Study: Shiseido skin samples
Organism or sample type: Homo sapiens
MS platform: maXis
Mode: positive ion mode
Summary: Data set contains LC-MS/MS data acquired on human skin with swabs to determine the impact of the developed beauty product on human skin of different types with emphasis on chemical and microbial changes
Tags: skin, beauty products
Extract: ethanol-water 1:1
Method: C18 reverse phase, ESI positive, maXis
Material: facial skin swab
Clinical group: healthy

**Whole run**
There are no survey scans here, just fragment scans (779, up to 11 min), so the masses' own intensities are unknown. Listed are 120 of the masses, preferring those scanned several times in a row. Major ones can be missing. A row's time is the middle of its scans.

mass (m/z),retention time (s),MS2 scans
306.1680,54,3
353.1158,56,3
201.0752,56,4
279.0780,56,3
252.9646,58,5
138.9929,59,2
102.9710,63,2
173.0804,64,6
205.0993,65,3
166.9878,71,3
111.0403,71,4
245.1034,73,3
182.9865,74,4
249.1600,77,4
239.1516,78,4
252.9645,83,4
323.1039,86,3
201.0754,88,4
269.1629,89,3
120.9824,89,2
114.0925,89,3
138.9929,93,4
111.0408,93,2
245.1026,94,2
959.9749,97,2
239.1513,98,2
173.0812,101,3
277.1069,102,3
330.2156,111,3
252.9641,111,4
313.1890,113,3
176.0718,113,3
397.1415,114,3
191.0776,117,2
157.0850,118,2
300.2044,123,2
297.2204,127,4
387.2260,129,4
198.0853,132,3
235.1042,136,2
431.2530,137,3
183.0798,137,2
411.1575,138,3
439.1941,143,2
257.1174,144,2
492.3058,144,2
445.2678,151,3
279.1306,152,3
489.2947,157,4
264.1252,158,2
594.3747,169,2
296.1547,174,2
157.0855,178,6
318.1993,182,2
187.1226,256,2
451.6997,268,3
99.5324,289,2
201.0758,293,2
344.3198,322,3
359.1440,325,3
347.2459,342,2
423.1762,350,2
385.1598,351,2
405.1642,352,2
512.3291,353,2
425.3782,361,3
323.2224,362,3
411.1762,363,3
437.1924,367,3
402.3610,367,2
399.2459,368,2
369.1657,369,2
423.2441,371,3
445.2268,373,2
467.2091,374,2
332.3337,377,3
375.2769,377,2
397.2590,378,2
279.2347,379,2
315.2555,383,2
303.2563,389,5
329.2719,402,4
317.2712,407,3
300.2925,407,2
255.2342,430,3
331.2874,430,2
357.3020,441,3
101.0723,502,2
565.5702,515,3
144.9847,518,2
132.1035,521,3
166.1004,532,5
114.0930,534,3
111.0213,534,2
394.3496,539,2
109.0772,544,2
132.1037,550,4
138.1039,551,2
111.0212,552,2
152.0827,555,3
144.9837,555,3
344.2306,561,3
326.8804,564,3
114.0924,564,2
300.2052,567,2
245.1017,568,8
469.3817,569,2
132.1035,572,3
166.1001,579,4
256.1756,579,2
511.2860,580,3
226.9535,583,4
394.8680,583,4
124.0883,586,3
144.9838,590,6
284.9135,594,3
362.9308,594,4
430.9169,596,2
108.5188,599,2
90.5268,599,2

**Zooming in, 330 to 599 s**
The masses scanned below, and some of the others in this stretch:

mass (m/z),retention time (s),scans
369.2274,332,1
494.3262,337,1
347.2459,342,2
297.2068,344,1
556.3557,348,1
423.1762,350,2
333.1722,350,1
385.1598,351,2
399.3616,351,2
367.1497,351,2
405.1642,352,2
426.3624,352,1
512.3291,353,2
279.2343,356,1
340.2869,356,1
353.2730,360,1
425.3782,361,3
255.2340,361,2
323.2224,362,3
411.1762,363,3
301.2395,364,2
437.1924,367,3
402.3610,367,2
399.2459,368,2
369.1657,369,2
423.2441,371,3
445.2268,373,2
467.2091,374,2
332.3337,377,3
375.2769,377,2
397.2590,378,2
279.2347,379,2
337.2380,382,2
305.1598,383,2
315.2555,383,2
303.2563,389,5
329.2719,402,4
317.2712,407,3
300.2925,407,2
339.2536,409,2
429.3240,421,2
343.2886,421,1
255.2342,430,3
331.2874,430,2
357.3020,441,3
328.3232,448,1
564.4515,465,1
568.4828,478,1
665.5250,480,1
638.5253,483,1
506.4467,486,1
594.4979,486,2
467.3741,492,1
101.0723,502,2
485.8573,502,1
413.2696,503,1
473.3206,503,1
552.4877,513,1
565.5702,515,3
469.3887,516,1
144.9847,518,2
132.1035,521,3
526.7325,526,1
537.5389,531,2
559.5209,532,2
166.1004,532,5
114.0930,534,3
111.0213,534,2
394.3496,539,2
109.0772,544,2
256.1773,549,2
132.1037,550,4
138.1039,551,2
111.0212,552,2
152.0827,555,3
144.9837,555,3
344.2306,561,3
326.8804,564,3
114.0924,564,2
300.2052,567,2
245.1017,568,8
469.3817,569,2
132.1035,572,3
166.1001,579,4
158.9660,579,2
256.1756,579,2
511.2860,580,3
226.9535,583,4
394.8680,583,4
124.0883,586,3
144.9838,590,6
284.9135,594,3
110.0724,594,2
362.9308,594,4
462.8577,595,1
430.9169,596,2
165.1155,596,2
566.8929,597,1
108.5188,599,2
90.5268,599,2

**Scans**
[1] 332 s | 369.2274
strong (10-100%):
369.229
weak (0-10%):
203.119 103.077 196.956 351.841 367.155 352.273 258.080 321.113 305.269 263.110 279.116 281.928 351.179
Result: Ion formula probably C18H34NaO6+. This ion alone may not settle the call.

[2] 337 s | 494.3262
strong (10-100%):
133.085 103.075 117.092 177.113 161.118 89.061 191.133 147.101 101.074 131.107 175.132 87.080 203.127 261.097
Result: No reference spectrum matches. Ranked ion formulas (unconfirmed): C24H49NO7P+, score 0.26. Fragments with one fitting formula: 89.061 C4H9O2+.

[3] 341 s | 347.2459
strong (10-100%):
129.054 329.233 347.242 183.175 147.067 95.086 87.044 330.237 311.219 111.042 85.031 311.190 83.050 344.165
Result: Ion C18H35O6+, likely [M+H]+ of C18H34O6; structure open. This scan alone may not settle the call.
Chance of each structure for C18H34O6 [M+H]+:
- Sorbitan monolaurate, CCCCCCCCCCCC(=O)OCC(O)C1OCC(O)C1O 0.39
- CC(C)CCCCCCCCC(=O)OC(CO)C1OCC(O)C1O 0.03
- none of these 0.58

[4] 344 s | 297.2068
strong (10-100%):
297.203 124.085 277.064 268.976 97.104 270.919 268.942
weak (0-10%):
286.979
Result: Ion formula probably C15H30NaO4+. This ion alone may not settle the call.

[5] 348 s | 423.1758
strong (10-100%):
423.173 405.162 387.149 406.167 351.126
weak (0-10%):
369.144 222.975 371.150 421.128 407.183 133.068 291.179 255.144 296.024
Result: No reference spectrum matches. Ranked ion formulas (unconfirmed): C18H28N2NaO8+, score 0.14. Precursor loses H2O to 405.162, 3 H2O to 369.144.

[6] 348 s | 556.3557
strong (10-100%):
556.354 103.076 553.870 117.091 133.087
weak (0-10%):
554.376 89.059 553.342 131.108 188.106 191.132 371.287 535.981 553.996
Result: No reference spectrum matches. No formula scored well. Fragments with one fitting formula: 131.108 C7H15O2+, 89.059 C4H9O2+.

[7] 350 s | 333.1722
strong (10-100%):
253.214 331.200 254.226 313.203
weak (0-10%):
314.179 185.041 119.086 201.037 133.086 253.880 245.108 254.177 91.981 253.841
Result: [M+Na]+ of C14H30O5S; a weak lead is C12-ae1s (tentative), CCCCCCCCCCCCOCCOS(=O)(=O)O or something close to it. Likely class: Organic sulfuric acids and derivatives. This scan alone may not settle the call.

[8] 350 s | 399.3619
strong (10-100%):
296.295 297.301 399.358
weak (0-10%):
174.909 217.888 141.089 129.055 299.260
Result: Likely pendecamaine, CCCCCCCCCCCCCCCC(=O)NCCC[N+](C)(C)CC(=O)[O-] or a close isomer (C23H46N2O3, [M+H]+).

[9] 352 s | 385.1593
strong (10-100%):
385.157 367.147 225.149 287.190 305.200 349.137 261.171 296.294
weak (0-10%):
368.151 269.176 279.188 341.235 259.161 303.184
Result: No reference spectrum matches. Ranked ion formulas (unconfirmed): C21H25N2O3S+, score 0.51. Top candidate: [M+H]+ of C21H24N2O3S. Precursor loses H2O to 367.147, 2 H2O to 349.137, SO3 to 305.200.

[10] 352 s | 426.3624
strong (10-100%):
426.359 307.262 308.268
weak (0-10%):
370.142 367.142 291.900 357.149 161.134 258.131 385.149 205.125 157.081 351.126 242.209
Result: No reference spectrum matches. Ranked ion formulas (unconfirmed): C25H48NO4+, score 0.16.

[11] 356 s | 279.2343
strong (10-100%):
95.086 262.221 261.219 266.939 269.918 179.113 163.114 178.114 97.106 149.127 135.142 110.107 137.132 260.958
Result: Ion formula C18H31O2+; adduct and structure open. This scan alone may not settle the call. Some main peaks are unassigned, so the spectrum may be mixed.

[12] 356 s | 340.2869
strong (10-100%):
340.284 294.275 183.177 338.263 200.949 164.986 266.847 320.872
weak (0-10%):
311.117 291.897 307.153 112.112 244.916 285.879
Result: Ion formula probably C20H38NO3+. This scan alone may not settle the call. Some main peaks are unassigned, so the spectrum may be mixed.

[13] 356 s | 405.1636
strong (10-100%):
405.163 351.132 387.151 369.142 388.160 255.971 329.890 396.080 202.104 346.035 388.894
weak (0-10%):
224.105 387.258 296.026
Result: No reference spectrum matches. Ranked ion formulas (unconfirmed): C18H26N2NaO7+, score 0.24. Precursor loses H2O to 387.151, 2 H2O to 369.142, 3 H2O to 351.132.

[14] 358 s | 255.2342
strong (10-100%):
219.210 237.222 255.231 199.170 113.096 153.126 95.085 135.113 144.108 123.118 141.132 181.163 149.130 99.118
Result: Ion formula probably C16H31O2+.

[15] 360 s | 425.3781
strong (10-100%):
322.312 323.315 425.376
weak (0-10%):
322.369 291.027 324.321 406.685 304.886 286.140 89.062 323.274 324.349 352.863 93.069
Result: [M+H]+ of C25H48N2O3; a weak lead is CCCCCCCCC=CCCCCCCCC(=O)NCCC[N+](C)(C)CC(=O)[O-] or something close to it.

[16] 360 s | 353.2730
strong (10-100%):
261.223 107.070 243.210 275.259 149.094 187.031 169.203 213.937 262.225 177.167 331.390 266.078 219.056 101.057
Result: Ion formula probably C21H37O4+. The call may need more than this one scan.

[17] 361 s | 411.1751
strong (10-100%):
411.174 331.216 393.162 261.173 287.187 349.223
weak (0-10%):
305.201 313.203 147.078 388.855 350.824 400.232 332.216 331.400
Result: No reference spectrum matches. No formula scored well. Precursor loses H2O to 393.162, SO3 to 331.216.

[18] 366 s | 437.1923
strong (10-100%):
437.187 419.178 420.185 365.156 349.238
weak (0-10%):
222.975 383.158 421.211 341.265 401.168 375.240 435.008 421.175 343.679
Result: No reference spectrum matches. Ranked ion formulas (unconfirmed): C21H29N2O8+, score 0.39; C19H30N2NaO8+, score 0.17.

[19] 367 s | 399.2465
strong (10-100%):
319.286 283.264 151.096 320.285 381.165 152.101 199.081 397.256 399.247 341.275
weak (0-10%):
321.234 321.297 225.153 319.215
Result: [M+H]+ of C18H39O7P, probably Tri(butoxyethyl)phosphate, CCCCOCCOP(=O)(OCCOCCCC)OCCOCCCC. This scan alone may not settle the call.
Chance of each structure for C18H39O7P [M+H]+:
- Tri(butoxyethyl)phosphate, CCCCOCCOP(=O)(OCCOCCCC)OCCOCCCC 0.72
- none of these 0.28

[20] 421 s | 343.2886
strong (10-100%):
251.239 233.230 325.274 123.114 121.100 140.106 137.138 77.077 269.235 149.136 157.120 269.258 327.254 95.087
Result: Ion formula C20H39O4+; adduct and structure open. This scan alone may not settle the call. Some main peaks are unassigned, so the spectrum may be mixed.

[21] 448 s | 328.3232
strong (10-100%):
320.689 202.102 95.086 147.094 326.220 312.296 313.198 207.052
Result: Ion formula probably C20H42NO2+. This scan alone may not settle the call. Some main peaks are unassigned, so the spectrum may be mixed.

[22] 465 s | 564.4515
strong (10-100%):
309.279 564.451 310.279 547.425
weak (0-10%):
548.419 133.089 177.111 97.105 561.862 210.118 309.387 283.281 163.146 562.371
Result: [M+NH4]+ of C30H58O8; a weak lead is CCCCCCCCC=CCCCCCCCC(=O)OCCOCCOCCOCCOCCOCCO or something close to it. This scan alone may not settle the call.

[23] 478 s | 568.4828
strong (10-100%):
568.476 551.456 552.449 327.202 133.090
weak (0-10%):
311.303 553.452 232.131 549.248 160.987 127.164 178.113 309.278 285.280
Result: Ion formula C30H66NO8+; adduct and structure open. This scan alone may not settle the call.

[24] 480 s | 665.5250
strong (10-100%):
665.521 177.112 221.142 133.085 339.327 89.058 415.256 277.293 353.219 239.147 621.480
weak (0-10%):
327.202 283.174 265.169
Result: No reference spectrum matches. Ranked ion formulas (unconfirmed): C35H74N2O7P+, score 0.13.

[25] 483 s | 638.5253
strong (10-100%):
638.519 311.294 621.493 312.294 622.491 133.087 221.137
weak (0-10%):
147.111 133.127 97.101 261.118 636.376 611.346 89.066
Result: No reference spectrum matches. No formula scored well. Fragments with one fitting formula: 147.111 C6H15N2O2+, 97.101 C7H13+.

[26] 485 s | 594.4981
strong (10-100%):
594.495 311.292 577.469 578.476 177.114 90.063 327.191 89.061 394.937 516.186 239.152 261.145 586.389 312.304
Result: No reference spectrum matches. No formula scored well. Precursor loses NH3 to 577.469. Fragments with one fitting formula: 89.061 C4H9O2+.

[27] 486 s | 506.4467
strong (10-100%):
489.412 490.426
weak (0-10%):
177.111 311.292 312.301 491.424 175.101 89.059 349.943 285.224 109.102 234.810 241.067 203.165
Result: Ion formula probably C28H60NO6+. This scan alone may not settle the call.
Chance of each structure for C28H56O6 [M+NH4]+:
- CCCCCCCCC=CCCCCCCCCOCCOCCOCCOCCOCCO 0.37
- none of these 0.63

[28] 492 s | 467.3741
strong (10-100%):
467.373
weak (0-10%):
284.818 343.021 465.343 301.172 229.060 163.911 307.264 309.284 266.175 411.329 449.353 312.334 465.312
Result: Ion formula probably C26H52NaO5+. This ion alone may not settle the call.

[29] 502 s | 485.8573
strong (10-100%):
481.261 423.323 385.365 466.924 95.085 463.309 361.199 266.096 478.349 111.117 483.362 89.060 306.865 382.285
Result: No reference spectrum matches. No formula scored well. Fragments with one fitting formula: 111.117 C8H15+, 89.060 C4H9O2+.

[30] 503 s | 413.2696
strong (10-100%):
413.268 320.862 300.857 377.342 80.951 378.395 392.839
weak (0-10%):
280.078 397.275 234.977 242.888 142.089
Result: Ion formula probably C24H38NaO4+. This scan alone may not settle the call.

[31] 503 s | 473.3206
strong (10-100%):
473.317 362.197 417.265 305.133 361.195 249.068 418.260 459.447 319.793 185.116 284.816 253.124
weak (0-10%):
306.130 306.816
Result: Ion formula C29H46O3P+; adduct and structure open. This scan alone may not settle the call.

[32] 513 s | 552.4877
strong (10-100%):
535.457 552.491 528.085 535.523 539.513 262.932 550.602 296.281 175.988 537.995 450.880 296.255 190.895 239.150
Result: Ion formula probably C30H66NO7+. This scan alone may not settle the call. Some main peaks are unassigned, so the spectrum may be mixed.

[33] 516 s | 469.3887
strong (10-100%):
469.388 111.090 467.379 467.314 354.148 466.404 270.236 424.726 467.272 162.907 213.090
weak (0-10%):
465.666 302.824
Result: Ion formula probably C26H54NaO5+. This ion alone may not settle the call. Some main peaks are unassigned, so the spectrum may be mixed.

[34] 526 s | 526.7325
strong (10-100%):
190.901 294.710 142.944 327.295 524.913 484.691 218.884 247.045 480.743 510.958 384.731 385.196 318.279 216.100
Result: Reads as inorganic or metal-containing ion. This scan alone may not settle the call.

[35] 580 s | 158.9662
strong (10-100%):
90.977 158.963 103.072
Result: Reads as salt cluster ion. This scan alone may not settle the call.

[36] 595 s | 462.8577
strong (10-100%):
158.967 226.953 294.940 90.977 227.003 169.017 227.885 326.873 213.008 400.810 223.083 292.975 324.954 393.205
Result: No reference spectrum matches. Ranked ion formulas (unconfirmed): C8H9BrNaO12S2+, score 0.70. Top candidate: [M+Na]+ of C8H9BrO12S2.

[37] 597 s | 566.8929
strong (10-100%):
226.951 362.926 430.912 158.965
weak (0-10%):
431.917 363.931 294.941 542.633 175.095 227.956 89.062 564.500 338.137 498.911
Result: Reads as salt cluster ion.

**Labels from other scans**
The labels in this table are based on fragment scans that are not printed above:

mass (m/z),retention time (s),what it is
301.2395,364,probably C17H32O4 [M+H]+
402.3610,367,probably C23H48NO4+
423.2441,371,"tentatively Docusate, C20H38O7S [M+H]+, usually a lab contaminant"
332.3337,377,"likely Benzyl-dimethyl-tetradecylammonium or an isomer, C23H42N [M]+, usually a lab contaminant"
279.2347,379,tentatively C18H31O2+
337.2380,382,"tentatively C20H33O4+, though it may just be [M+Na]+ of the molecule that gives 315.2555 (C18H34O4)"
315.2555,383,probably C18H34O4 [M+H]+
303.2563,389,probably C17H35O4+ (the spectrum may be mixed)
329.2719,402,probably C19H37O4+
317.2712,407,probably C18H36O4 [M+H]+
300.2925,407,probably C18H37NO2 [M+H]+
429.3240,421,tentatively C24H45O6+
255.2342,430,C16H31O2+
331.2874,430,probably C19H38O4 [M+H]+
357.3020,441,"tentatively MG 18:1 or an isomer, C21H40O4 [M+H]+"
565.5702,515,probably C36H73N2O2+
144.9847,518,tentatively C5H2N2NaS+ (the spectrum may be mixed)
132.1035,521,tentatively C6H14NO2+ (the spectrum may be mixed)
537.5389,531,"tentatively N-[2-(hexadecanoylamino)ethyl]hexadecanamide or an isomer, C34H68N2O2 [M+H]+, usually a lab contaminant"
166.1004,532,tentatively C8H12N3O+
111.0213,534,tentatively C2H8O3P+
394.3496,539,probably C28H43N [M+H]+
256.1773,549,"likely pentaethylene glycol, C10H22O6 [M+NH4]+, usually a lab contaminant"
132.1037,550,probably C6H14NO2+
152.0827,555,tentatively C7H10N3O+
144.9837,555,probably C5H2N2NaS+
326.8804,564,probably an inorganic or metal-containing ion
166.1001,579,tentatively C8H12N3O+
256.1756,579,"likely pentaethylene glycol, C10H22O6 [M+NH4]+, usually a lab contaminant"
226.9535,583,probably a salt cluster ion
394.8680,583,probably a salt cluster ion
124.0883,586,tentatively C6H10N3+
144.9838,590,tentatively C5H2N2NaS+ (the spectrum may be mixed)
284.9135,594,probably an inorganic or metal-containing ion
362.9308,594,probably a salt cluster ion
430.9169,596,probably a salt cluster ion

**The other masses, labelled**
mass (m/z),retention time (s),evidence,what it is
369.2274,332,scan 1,tentatively C18H34NaO6+
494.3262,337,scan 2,unknown
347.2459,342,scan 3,probably C18H34O6 [M+H]+
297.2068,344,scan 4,tentatively C15H30NaO4+
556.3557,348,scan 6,unknown
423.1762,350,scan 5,unknown
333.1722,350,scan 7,"tentatively C12-ae1s (tentative) or an isomer, C14H30O5S [M+Na]+, usually a lab contaminant"
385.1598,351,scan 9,unknown
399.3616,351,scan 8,"likely pendecamaine or an isomer, C23H46N2O3 [M+H]+, usually a lab contaminant"
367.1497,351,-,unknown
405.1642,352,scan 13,unknown
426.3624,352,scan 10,unknown
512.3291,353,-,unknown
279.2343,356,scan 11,probably C18H31O2+ (the spectrum may be mixed)
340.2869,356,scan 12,tentatively C20H38NO3+ (the spectrum may be mixed)
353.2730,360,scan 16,tentatively C21H37O4+
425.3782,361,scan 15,"tentatively CCCCCCCCC=CCCCCCCCC(=O)NCCC[N+](C)(C)CC(=O)[O-] or an isomer, C25H48N2O3 [M+H]+, usually a lab contaminant"
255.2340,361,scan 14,tentatively C16H31O2+
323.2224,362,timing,probably [M+Na]+ of the molecule that gives 301.2395 (C17H32O4)
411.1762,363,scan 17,unknown
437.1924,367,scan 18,unknown
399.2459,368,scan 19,"likely Tri(butoxyethyl)phosphate, C18H39O7P [M+H]+, usually a lab contaminant"
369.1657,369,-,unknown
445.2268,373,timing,"probably [M+Na]+ of the molecule that gives 423.2441 (tentatively Docusate), usually a lab contaminant"
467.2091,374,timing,"probably [M+2Na-H]+ of the molecule that gives 423.2441 (tentatively Docusate), usually a lab contaminant"
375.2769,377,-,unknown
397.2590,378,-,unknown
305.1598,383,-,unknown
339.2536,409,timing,probably [M+Na]+ of the molecule that gives 317.2712 (C18H36O4)
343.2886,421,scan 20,probably C20H39O4+ (the spectrum may be mixed)
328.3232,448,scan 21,tentatively C20H42NO2+ (the spectrum may be mixed)
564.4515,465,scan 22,"tentatively CCCCCCCCC=CCCCCCCCC(=O)OCCOCCOCCOCCOCCOCCO or an isomer, C30H58O8 [M+NH4]+, usually a lab contaminant"
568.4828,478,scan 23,probably C30H66NO8+
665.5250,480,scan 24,unknown
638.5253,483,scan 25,unknown
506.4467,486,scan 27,tentatively C28H60NO6+
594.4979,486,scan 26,unknown
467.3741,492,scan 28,tentatively C26H52NaO5+
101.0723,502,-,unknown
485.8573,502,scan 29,unknown
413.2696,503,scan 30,tentatively C24H38NaO4+
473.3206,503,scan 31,probably C29H46O3P+
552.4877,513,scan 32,tentatively C30H66NO7+ (the spectrum may be mixed)
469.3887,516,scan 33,tentatively C26H54NaO5+ (the spectrum may be mixed)
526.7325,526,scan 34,probably an inorganic or metal-containing ion
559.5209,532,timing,"probably [M+Na]+ of the molecule that gives 537.5389 (tentatively N-[2-(hexadecanoylamino)ethyl]hexadecanamide or an isomer), usually a lab contaminant"
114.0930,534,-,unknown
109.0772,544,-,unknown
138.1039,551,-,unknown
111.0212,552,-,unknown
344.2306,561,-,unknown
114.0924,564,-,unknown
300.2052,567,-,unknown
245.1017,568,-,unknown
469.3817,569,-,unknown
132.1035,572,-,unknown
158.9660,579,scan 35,probably a salt cluster ion
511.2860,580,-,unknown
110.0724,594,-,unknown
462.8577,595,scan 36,unknown
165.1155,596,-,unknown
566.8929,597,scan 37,probably a salt cluster ion
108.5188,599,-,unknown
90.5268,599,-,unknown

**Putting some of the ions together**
- At 364 s, 2 masses probably come from one molecule, C17H32O4: 301.2395 [M+H]+ and 323.2224 [M+Na]+.
- At 371 s, 3 masses probably come from one molecule, tentatively Docusate (C20H38O7S), usually a lab contaminant: 423.2441 [M+H]+, 445.2268 [M+Na]+ and 467.2091 [M+2Na-H]+.
- At 407 s, 2 masses probably come from one molecule, C18H36O4: 317.2712 [M+H]+ and 339.2536 [M+Na]+.
- At 531 s, 2 masses probably come from one molecule, tentatively N-[2-(hexadecanoylamino)ethyl]hexadecanamide or an isomer (C34H68N2O2), usually a lab contaminant: 537.5389 [M+H]+ and 559.5209 [M+Na]+.